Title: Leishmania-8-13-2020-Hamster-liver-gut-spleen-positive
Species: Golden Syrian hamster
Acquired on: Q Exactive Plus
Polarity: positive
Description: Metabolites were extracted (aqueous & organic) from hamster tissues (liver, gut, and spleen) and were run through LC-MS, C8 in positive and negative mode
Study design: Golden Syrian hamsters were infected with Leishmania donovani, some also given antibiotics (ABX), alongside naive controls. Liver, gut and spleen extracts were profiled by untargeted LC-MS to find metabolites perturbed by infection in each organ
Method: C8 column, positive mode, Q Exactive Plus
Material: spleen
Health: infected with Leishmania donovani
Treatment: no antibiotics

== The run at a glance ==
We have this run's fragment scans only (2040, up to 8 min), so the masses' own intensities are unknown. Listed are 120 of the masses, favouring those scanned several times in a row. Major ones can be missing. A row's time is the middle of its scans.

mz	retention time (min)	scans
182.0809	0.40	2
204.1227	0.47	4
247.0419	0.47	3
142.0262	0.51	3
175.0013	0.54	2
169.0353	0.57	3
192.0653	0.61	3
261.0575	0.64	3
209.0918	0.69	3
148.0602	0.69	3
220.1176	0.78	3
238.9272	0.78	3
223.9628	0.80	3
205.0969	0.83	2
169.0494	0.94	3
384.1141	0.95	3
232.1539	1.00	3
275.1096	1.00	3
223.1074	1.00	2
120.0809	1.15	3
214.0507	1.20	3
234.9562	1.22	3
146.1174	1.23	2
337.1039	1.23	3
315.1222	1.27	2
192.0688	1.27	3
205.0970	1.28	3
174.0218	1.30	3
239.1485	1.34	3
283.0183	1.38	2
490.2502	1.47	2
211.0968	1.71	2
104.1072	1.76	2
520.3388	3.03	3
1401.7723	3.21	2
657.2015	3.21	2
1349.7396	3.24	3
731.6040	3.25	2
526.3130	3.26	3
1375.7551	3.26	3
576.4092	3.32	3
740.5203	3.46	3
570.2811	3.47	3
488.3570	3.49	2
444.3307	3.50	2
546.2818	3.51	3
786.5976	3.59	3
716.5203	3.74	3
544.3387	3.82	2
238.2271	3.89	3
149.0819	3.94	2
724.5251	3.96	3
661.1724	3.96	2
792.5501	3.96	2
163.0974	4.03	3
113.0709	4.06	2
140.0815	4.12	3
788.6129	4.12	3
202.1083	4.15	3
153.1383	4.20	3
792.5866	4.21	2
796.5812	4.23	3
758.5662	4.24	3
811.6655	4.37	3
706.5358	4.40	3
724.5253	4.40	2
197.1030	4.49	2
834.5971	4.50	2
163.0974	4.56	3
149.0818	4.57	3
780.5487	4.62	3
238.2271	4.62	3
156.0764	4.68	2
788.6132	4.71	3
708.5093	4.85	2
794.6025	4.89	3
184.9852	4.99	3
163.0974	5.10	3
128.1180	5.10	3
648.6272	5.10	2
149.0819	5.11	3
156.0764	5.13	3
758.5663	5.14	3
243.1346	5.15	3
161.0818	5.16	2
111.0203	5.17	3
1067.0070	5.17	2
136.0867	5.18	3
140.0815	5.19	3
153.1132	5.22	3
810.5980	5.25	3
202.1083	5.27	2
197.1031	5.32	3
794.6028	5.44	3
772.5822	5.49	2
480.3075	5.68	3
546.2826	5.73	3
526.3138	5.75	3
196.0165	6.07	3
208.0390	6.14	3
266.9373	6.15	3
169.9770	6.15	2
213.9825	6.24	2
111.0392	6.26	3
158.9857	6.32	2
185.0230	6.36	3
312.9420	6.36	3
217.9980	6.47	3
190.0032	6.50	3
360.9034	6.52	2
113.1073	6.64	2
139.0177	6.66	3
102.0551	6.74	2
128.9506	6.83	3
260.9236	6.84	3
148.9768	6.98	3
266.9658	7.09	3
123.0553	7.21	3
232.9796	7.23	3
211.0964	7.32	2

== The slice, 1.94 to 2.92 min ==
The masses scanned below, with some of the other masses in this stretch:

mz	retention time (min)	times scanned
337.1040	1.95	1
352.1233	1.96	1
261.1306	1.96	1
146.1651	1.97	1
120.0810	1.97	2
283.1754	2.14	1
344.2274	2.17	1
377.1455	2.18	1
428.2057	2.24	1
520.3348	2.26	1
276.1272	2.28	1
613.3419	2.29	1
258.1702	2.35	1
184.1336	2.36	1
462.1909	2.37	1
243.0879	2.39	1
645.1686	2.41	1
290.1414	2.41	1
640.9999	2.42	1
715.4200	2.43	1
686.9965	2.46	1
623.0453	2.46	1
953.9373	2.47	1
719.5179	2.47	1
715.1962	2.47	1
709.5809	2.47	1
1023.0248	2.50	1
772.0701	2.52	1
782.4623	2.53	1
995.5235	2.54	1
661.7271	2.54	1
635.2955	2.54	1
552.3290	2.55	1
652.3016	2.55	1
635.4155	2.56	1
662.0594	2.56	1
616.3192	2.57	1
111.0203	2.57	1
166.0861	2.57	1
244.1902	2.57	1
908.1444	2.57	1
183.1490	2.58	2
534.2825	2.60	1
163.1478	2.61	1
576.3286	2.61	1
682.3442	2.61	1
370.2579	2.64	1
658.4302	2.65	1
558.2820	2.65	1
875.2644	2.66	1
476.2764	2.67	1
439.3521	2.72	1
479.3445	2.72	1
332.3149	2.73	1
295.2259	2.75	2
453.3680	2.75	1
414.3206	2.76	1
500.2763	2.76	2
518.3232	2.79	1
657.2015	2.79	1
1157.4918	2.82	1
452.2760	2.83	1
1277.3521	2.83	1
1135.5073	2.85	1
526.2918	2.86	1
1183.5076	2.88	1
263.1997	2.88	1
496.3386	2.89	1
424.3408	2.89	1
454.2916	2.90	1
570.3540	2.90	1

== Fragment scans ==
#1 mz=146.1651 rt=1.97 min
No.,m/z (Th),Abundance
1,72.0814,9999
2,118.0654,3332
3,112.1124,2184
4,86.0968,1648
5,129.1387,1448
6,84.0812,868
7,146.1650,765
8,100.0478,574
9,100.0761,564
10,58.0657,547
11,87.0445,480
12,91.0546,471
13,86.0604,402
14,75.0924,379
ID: C7H19N3, seen as [M+H]+; assigned to spermidine, NCCCCNCCCN. Class: Organonitrogen compounds.
Peak assignments: 58.0657 C3H8N+ (loss of C4H12N2) | 72.0814 C4H10N+ from *CCCCN | 86.0968 C5H12N+ (loss of C2H8N2) | 129.1387 C7H17N2+ (loss of NH3) | 146.1650 C7H20N3+ (precursor)
Structure candidates for C7H19N3 [M+H]+, most likely first: spermidine, NCCCCNCCCN: 0.96 | other: 0.04

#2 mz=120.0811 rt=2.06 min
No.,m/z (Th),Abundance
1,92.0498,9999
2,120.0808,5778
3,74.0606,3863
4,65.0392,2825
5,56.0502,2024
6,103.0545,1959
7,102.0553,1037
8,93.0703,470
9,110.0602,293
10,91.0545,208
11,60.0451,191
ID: Composition C8H10N+; not identified further.
Peak assignments: 56.0502 C3H6N+ (loss of C5H4) | 65.0392 C5H5+ (loss of C3H5N) | 92.0498 C6H6N+ (loss of C2H4) | 93.0703 C7H9+ (loss of HCN) | 103.0545 C8H7+ (loss of NH3) | 120.0808 C8H10N+ (precursor)

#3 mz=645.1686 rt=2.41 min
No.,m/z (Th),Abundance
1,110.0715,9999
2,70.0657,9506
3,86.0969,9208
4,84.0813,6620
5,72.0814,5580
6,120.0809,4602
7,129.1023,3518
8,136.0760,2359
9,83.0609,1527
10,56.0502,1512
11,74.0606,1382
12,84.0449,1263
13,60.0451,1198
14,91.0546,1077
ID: Small ions: 120.0809 C8H10N+, 110.0715 C5H8N3+, 91.0546 C7H7+, 86.0969 C5H12N+, 84.0813 C5H10N+, 84.0449 C4H6NO+, 83.0609 C4H7N2+, 74.0606 C3H8NO+, 72.0814 C4H10N+, 70.0657 C4H8N+, 60.0451 C2H6NO+, 56.0502 C3H6N+. Often a marker: 120.0809 (phenylalanine immonium), 110.0715 (histidine immonium), 86.0969 (leucine or isoleucine immonium); isomers are possible. Formula: undetermined. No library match.

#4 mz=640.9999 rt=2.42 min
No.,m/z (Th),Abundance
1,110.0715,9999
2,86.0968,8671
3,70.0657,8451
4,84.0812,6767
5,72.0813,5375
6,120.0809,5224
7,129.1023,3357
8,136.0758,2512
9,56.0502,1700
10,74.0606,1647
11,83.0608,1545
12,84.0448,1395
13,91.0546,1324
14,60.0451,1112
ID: Small ions: 120.0809 C8H10N+, 110.0715 C5H8N3+, 91.0546 C7H7+, 86.0968 C5H12N+, 84.0812 C5H10N+, 84.0448 C4H6NO+, 83.0608 C4H7N2+, 74.0606 C3H8NO+, 72.0813 C4H10N+, 70.0657 C4H8N+, 60.0451 C2H6NO+, 56.0502 C3H6N+. Often a marker: 120.0809 (phenylalanine immonium), 110.0715 (histidine immonium), 86.0968 (leucine or isoleucine immonium); isomers are possible. Formula: undetermined. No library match.

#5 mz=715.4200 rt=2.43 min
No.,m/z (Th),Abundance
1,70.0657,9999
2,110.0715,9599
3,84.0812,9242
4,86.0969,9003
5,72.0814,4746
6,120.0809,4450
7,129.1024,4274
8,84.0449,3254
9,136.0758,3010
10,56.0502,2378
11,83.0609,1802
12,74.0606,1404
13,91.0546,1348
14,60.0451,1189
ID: Small ions: 120.0809 C8H10N+, 110.0715 C5H8N3+, 91.0546 C7H7+, 86.0969 C5H12N+, 84.0812 C5H10N+, 84.0449 C4H6NO+, 83.0609 C4H7N2+, 74.0606 C3H8NO+, 72.0814 C4H10N+, 70.0657 C4H8N+, 60.0451 C2H6NO+, 56.0502 C3H6N+. Often a marker: 120.0809 (phenylalanine immonium), 110.0715 (histidine immonium), 86.0969 (leucine or isoleucine immonium); isomers are possible. Formula: undetermined. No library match.

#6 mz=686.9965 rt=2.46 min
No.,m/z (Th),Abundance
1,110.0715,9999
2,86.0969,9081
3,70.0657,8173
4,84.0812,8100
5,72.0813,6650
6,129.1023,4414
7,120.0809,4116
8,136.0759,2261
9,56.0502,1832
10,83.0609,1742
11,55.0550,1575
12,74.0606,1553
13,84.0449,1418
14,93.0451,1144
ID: Small ions: 120.0809 C8H10N+, 110.0715 C5H8N3+, 93.0451 C5H5N2+, 86.0969 C5H12N+, 84.0812 C5H10N+, 84.0449 C4H6NO+, 83.0609 C4H7N2+, 74.0606 C3H8NO+, 72.0813 C4H10N+, 70.0657 C4H8N+, 56.0502 C3H6N+, 55.0550 C4H7+. Often a marker: 120.0809 (phenylalanine immonium), 110.0715 (histidine immonium), 86.0969 (leucine or isoleucine immonium); isomers are possible. Formula: undetermined. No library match.

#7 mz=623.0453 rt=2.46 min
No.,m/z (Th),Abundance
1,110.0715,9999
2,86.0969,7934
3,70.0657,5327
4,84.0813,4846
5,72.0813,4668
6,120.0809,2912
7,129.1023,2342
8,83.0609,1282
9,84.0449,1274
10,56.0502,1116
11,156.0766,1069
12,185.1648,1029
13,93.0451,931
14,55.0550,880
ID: Small ions: 156.0766 C6H10N3O2+, 120.0809 C8H10N+, 110.0715 C5H8N3+, 93.0451 C5H5N2+, 86.0969 C5H12N+, 84.0813 C5H10N+, 84.0449 C4H6NO+, 83.0609 C4H7N2+, 72.0813 C4H10N+, 70.0657 C4H8N+, 56.0502 C3H6N+, 55.0550 C4H7+. Often a marker: 120.0809 (phenylalanine immonium), 110.0715 (histidine immonium), 84.0813 (lysine or pipecolate immonium); isomers are possible. Formula: undetermined. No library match.

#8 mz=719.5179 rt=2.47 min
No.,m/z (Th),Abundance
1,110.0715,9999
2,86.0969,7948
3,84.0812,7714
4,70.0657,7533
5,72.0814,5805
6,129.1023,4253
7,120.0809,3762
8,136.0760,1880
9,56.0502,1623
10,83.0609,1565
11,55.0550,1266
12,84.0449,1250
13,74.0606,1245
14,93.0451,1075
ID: Small ions: 120.0809 C8H10N+, 110.0715 C5H8N3+, 93.0451 C5H5N2+, 86.0969 C5H12N+, 84.0812 C5H10N+, 84.0449 C4H6NO+, 83.0609 C4H7N2+, 74.0606 C3H8NO+, 72.0814 C4H10N+, 70.0657 C4H8N+, 56.0502 C3H6N+, 55.0550 C4H7+. Often a marker: 120.0809 (phenylalanine immonium), 110.0715 (histidine immonium), 86.0969 (leucine or isoleucine immonium); isomers are possible. Formula: undetermined. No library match.

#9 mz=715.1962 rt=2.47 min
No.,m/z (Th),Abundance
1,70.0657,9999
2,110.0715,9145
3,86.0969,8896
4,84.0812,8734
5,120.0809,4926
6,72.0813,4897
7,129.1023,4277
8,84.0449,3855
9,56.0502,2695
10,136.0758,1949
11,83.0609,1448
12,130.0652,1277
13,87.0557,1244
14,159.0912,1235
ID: Small ions: 130.0652 C9H8N+, 120.0809 C8H10N+, 110.0715 C5H8N3+, 87.0557 C3H7N2O+, 86.0969 C5H12N+, 84.0812 C5H10N+, 84.0449 C4H6NO+, 83.0609 C4H7N2+, 72.0813 C4H10N+, 70.0657 C4H8N+, 56.0502 C3H6N+. Often a marker: 120.0809 (phenylalanine immonium), 110.0715 (histidine immonium), 86.0969 (leucine or isoleucine immonium); isomers are possible. Formula: undetermined. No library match.

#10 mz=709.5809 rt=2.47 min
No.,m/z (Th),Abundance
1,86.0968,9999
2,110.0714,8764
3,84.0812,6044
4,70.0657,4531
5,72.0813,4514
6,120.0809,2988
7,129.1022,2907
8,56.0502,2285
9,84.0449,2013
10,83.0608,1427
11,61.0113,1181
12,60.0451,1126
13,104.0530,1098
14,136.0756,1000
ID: Small ions: 120.0809 C8H10N+, 110.0714 C5H8N3+, 86.0968 C5H12N+, 84.0812 C5H10N+, 84.0449 C4H6NO+, 83.0608 C4H7N2+, 72.0813 C4H10N+, 70.0657 C4H8N+, 60.0451 C2H6NO+, 56.0502 C3H6N+. Often a marker: 120.0809 (phenylalanine immonium), 110.0714 (histidine immonium), 86.0968 (leucine or isoleucine immonium); isomers are possible. Formula: undetermined. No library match.

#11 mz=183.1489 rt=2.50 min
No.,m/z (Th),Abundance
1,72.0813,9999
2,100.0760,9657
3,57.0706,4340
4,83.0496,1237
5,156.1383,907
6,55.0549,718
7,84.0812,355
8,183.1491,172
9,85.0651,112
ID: Composition C10H19N2O+; not identified further.
Peak assignments: 55.0549 C4H7+ (loss of C6H12N2O) | 57.0706 C4H9+ (loss of C6H10N2O) | 72.0813 C4H10N+ (loss of C6H9NO) | 83.0496 C5H7O+ (loss of C5H12N2) | 100.0760 C5H10NO+ (loss of C5H9N) | 156.1383 C9H18NO+ (loss of HCN) | 183.1491 C10H19N2O+ (precursor)

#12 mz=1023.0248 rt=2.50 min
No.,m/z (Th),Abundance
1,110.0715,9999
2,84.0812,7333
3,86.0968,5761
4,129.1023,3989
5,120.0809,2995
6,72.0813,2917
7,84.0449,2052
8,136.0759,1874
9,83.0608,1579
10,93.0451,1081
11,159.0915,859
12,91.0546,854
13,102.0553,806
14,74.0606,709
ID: Small ions: 159.0915 C10H11N2+, 120.0809 C8H10N+, 110.0715 C5H8N3+, 102.0553 C4H8NO2+, 93.0451 C5H5N2+, 91.0546 C7H7+, 86.0968 C5H12N+, 84.0812 C5H10N+, 84.0449 C4H6NO+, 83.0608 C4H7N2+, 74.0606 C3H8NO+, 72.0813 C4H10N+. Often a marker: 120.0809 (phenylalanine immonium), 110.0715 (histidine immonium), 86.0968 (leucine or isoleucine immonium); isomers are possible. Formula: undetermined. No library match.

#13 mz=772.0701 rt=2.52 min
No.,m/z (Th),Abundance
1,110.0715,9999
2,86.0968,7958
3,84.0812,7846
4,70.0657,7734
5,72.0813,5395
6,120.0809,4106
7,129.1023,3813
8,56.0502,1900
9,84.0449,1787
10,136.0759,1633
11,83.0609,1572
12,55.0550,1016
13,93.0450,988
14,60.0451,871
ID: Small ions: 120.0809 C8H10N+, 110.0715 C5H8N3+, 93.0450 C5H5N2+, 86.0968 C5H12N+, 84.0812 C5H10N+, 84.0449 C4H6NO+, 83.0609 C4H7N2+, 72.0813 C4H10N+, 70.0657 C4H8N+, 60.0451 C2H6NO+, 56.0502 C3H6N+, 55.0550 C4H7+. Often a marker: 120.0809 (phenylalanine immonium), 110.0715 (histidine immonium), 86.0968 (leucine or isoleucine immonium); isomers are possible. Formula: undetermined. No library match.

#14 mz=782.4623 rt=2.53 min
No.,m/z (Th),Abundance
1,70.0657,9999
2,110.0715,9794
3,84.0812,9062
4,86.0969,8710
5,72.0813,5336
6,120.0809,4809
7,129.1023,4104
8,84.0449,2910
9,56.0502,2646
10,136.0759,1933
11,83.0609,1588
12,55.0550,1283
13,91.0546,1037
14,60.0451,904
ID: Small ions: 120.0809 C8H10N+, 110.0715 C5H8N3+, 91.0546 C7H7+, 86.0969 C5H12N+, 84.0812 C5H10N+, 84.0449 C4H6NO+, 83.0609 C4H7N2+, 72.0813 C4H10N+, 70.0657 C4H8N+, 60.0451 C2H6NO+, 56.0502 C3H6N+, 55.0550 C4H7+. Often a marker: 120.0809 (phenylalanine immonium), 110.0715 (histidine immonium), 84.0812 (lysine or pipecolate immonium); isomers are possible. Formula: undetermined. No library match.

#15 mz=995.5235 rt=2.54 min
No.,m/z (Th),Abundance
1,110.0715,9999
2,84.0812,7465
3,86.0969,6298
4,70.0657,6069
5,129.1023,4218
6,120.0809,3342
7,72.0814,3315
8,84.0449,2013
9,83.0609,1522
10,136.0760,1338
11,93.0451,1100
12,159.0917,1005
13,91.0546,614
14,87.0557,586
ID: Small ions: 159.0917 C10H11N2+, 120.0809 C8H10N+, 110.0715 C5H8N3+, 93.0451 C5H5N2+, 91.0546 C7H7+, 87.0557 C3H7N2O+, 86.0969 C5H12N+, 84.0812 C5H10N+, 84.0449 C4H6NO+, 83.0609 C4H7N2+, 72.0814 C4H10N+, 70.0657 C4H8N+. Often a marker: 120.0809 (phenylalanine immonium), 110.0715 (histidine immonium), 86.0969 (leucine or isoleucine immonium); isomers are possible. Formula: undetermined. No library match.

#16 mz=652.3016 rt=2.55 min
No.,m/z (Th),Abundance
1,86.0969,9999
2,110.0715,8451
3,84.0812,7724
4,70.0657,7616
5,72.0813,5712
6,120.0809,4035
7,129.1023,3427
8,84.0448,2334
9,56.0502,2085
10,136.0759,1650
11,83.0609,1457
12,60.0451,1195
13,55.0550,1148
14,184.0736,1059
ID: Small ions: 120.0809 C8H10N+, 110.0715 C5H8N3+, 86.0969 C5H12N+, 84.0812 C5H10N+, 84.0448 C4H6NO+, 83.0609 C4H7N2+, 72.0813 C4H10N+, 70.0657 C4H8N+, 60.0451 C2H6NO+, 56.0502 C3H6N+, 55.0550 C4H7+. Often a marker: 120.0809 (phenylalanine immonium), 110.0715 (histidine immonium), 84.0812 (lysine or pipecolate immonium); isomers are possible. Formula: undetermined. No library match.

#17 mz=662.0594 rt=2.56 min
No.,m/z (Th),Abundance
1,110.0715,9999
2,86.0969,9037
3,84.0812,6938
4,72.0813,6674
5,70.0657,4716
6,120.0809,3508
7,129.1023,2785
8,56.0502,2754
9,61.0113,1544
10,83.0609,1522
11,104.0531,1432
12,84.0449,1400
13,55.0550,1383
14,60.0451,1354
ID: Small ions: 120.0809 C8H10N+, 110.0715 C5H8N3+, 86.0969 C5H12N+, 84.0812 C5H10N+, 84.0449 C4H6NO+, 83.0609 C4H7N2+, 72.0813 C4H10N+, 70.0657 C4H8N+, 60.0451 C2H6NO+, 56.0502 C3H6N+, 55.0550 C4H7+. Often a marker: 120.0809 (phenylalanine immonium), 110.0715 (histidine immonium), 86.0969 (leucine or isoleucine immonium); isomers are possible. Formula: undetermined. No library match.

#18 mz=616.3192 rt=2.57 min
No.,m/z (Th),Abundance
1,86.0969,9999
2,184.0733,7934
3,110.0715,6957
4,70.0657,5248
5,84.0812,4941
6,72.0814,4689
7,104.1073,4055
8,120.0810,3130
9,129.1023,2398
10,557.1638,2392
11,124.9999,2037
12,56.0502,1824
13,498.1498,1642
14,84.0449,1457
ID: Ion formula probably C30H51NO10P+. A better scan would help confirm this.
Peak assignments: 56.0502 C3H6N+ | 70.0657 C4H8N+ | 72.0814 C4H10N+ | 84.0449 C4H6NO+ | 84.0812 C5H10N+ | 86.0969 C5H12N+ | 104.1073 C5H14NO+ | 120.0810 C8H10N+ | 124.9999 C2H6O4P+ | 184.0733 C5H15NO4P+

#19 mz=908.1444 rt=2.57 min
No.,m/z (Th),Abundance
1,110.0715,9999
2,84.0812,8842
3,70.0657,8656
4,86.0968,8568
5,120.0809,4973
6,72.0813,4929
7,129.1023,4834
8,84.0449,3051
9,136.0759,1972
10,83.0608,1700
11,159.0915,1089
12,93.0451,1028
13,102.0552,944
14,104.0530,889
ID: Small ions: 159.0915 C10H11N2+, 120.0809 C8H10N+, 110.0715 C5H8N3+, 102.0552 C4H8NO2+, 93.0451 C5H5N2+, 86.0968 C5H12N+, 84.0812 C5H10N+, 84.0449 C4H6NO+, 83.0608 C4H7N2+, 72.0813 C4H10N+, 70.0657 C4H8N+. Often a marker: 120.0809 (phenylalanine immonium), 110.0715 (histidine immonium), 86.0968 (leucine or isoleucine immonium); isomers are possible. Formula: undetermined. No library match.

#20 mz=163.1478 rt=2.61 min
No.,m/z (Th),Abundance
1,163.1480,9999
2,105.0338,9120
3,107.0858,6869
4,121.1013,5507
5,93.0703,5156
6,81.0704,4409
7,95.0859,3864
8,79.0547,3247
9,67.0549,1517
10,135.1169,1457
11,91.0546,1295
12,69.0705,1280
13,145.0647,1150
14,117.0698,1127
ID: Composition C12H19+; not identified further.
Peak assignments: 67.0549 C5H7+ (loss of C7H12) | 69.0705 C5H9+ (loss of C7H10) | 79.0547 C6H7+ (loss of C6H12) | 81.0704 C6H9+ (loss of C6H10) | 91.0546 C7H7+ (loss of C5H12) | 93.0703 C7H9+ (loss of C5H10) | 95.0859 C7H11+ (loss of C5H8) | 107.0858 C8H11+ (loss of C4H8) | 121.1013 C9H13+ (loss of C3H6) | 135.1169 C10H15+ (loss of C2H4) | 163.1480 C12H19+ (precursor)

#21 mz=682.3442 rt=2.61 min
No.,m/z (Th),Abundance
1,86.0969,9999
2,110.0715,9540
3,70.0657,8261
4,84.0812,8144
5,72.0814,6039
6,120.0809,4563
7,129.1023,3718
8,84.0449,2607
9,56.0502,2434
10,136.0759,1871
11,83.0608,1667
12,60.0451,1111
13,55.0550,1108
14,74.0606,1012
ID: Small ions: 120.0809 C8H10N+, 110.0715 C5H8N3+, 86.0969 C5H12N+, 84.0812 C5H10N+, 84.0449 C4H6NO+, 83.0608 C4H7N2+, 74.0606 C3H8NO+, 72.0814 C4H10N+, 70.0657 C4H8N+, 60.0451 C2H6NO+, 56.0502 C3H6N+, 55.0550 C4H7+. Often a marker: 120.0809 (phenylalanine immonium), 110.0715 (histidine immonium), 84.0812 (lysine or pipecolate immonium); isomers are possible. Formula: undetermined. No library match.

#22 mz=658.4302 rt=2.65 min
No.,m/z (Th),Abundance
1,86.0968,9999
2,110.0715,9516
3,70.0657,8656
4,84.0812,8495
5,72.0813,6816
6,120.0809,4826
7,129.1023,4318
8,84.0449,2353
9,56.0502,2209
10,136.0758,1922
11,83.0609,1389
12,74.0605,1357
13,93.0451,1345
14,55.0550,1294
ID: Small ions: 120.0809 C8H10N+, 110.0715 C5H8N3+, 93.0451 C5H5N2+, 86.0968 C5H12N+, 84.0812 C5H10N+, 84.0449 C4H6NO+, 83.0609 C4H7N2+, 74.0605 C3H8NO+, 72.0813 C4H10N+, 70.0657 C4H8N+, 56.0502 C3H6N+, 55.0550 C4H7+. Often a marker: 120.0809 (phenylalanine immonium), 110.0715 (histidine immonium), 84.0812 (lysine or pipecolate immonium); isomers are possible. Formula: undetermined. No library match.

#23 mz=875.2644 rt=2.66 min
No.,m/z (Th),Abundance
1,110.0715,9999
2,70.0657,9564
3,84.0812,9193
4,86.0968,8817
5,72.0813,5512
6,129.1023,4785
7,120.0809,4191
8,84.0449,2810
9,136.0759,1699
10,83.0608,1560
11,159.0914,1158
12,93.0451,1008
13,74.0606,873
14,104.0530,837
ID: Small ions: 159.0914 C10H11N2+, 120.0809 C8H10N+, 110.0715 C5H8N3+, 93.0451 C5H5N2+, 86.0968 C5H12N+, 84.0812 C5H10N+, 84.0449 C4H6NO+, 83.0608 C4H7N2+, 74.0606 C3H8NO+, 72.0813 C4H10N+, 70.0657 C4H8N+. Often a marker: 120.0809 (phenylalanine immonium), 110.0715 (histidine immonium), 84.0812 (lysine or pipecolate immonium); isomers are possible. Formula: undetermined. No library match.

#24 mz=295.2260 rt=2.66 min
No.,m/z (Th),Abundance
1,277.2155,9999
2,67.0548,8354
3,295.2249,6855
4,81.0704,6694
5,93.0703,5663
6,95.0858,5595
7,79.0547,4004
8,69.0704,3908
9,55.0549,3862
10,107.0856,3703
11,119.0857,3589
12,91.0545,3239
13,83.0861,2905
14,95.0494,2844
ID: Lipid FA 18:3;O (C18H30O3, [M+H]+), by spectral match. The places of the oxygens and of any double bond are not determined. Compound class: fatty acid.
Peak assignments: 55.0549 C4H7+ | 67.0548 C5H7+ | 69.0704 C5H9+ | 79.0547 C6H7+ | 81.0704 C6H9+ | 83.0861 C6H11+ | 91.0545 C7H7+ | 93.0703 C7H9+ | 95.0494 C6H7O+ | 95.0858 C7H11+ | 107.0856 C8H11+ (loss of C10H20O3) | 119.0857 C9H11+ (loss of C9H20O3) | 277.2155 C18H29O2+ (loss of H2O) | 295.2249 C18H31O3+ (precursor)

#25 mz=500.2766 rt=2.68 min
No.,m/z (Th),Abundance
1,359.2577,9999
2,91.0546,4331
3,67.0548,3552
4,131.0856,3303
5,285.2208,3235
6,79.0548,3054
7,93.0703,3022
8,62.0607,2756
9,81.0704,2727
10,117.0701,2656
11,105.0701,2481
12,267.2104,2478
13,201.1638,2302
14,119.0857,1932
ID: Level 3: LPE 20:5 | C25H42NO7P | [M+H]+. Double-bond position and branching are not determined.
Peak assignments: 62.0607 C2H8NO+ | 67.0548 C5H7+ | 79.0548 C6H7+ | 81.0704 C6H9+ | 91.0546 C7H7+ | 93.0703 C7H9+ | 105.0701 C8H9+ | 117.0701 C9H9+ | 119.0857 C9H11+ | 131.0856 C10H11+ | 201.1638 C15H21+ | 285.2208 C20H29O+ | 359.2577 C23H35O3+ (loss of C2H8NO4P)

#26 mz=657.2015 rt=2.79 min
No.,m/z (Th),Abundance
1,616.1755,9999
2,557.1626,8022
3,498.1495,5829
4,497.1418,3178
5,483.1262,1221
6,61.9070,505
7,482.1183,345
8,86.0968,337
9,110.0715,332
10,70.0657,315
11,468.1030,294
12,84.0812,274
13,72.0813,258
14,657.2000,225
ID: The ion is best explained as C23H38N4O16P+.
Peak assignments: 498.1495 C17H29N3O12P+ (loss of C6H9NO4) | 616.1755 C21H35N3O16P+ (loss of C2H3N) | 657.2000 C23H38N4O16P+ (precursor)

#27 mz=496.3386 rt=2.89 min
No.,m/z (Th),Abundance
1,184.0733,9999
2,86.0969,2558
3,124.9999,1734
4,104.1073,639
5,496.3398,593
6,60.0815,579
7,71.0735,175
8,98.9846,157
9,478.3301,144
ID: Level 3: LPC 16:0 | C24H50NO7P | [M+H]+.
Peak assignments: 60.0815 C3H10N+ | 86.0969 C5H12N+ | 104.1073 C5H14NO+ | 124.9999 C2H6O4P+ | 184.0733 C5H15NO4P+ | 496.3398 C24H51NO7P+ (precursor)

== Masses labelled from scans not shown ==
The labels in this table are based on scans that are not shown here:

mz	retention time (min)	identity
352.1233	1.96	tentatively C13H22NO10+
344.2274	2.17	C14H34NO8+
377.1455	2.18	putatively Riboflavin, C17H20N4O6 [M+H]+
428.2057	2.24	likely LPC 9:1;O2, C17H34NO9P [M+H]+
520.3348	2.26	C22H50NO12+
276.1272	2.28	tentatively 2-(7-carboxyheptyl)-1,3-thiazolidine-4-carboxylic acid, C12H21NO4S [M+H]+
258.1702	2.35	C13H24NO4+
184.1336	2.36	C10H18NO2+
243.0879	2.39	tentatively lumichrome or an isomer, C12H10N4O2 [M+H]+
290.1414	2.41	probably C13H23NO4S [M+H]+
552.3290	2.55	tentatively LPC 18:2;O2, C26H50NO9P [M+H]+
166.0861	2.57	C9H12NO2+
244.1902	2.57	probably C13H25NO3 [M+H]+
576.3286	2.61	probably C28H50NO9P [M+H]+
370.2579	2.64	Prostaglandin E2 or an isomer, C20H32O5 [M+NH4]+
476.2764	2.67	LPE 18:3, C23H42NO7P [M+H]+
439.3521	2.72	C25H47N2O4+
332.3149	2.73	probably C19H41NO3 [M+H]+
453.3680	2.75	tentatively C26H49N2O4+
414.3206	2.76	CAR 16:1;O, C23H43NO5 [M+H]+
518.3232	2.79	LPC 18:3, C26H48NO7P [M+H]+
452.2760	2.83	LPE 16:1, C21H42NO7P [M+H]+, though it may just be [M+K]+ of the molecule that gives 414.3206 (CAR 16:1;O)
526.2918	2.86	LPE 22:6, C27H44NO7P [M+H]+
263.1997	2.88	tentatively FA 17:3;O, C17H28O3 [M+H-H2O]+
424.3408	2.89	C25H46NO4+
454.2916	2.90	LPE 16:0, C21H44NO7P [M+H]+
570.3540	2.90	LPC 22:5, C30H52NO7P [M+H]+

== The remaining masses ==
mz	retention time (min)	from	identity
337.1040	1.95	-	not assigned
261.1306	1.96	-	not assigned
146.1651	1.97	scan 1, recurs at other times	spermidine, C7H19N3 [M+H]+ (perhaps background, or a peak's tail)
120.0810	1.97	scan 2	C8H10N+
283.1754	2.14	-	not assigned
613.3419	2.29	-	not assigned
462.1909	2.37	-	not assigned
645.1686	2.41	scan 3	not assigned
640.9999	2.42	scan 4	not assigned
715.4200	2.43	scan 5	not assigned
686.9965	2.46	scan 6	not assigned
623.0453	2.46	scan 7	not assigned
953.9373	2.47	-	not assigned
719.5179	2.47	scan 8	not assigned
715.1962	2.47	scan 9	not assigned
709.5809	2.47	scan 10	not assigned
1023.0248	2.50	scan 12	not assigned
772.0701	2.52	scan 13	not assigned
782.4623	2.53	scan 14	not assigned
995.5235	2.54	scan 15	not assigned
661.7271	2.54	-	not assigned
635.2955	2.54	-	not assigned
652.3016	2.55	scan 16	not assigned
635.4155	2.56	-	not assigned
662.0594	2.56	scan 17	not assigned
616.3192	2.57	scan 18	tentatively C30H51NO10P+
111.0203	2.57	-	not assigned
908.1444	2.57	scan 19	not assigned
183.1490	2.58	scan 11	C10H19N2O+
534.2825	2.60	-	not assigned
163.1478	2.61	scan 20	C12H19+
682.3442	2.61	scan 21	not assigned
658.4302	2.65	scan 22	not assigned
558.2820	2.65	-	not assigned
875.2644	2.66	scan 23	not assigned
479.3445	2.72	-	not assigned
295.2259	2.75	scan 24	putatively FA 18:3;O, C18H30O3 [M+H]+
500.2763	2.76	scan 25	LPE 20:5, C25H42NO7P [M+H]+
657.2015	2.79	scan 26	C23H38N4O16P+
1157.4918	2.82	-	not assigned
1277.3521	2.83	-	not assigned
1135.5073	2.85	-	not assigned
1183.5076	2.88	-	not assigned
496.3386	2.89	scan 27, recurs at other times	LPC 16:0, C24H50NO7P [M+H]+ (perhaps background, or a peak's tail)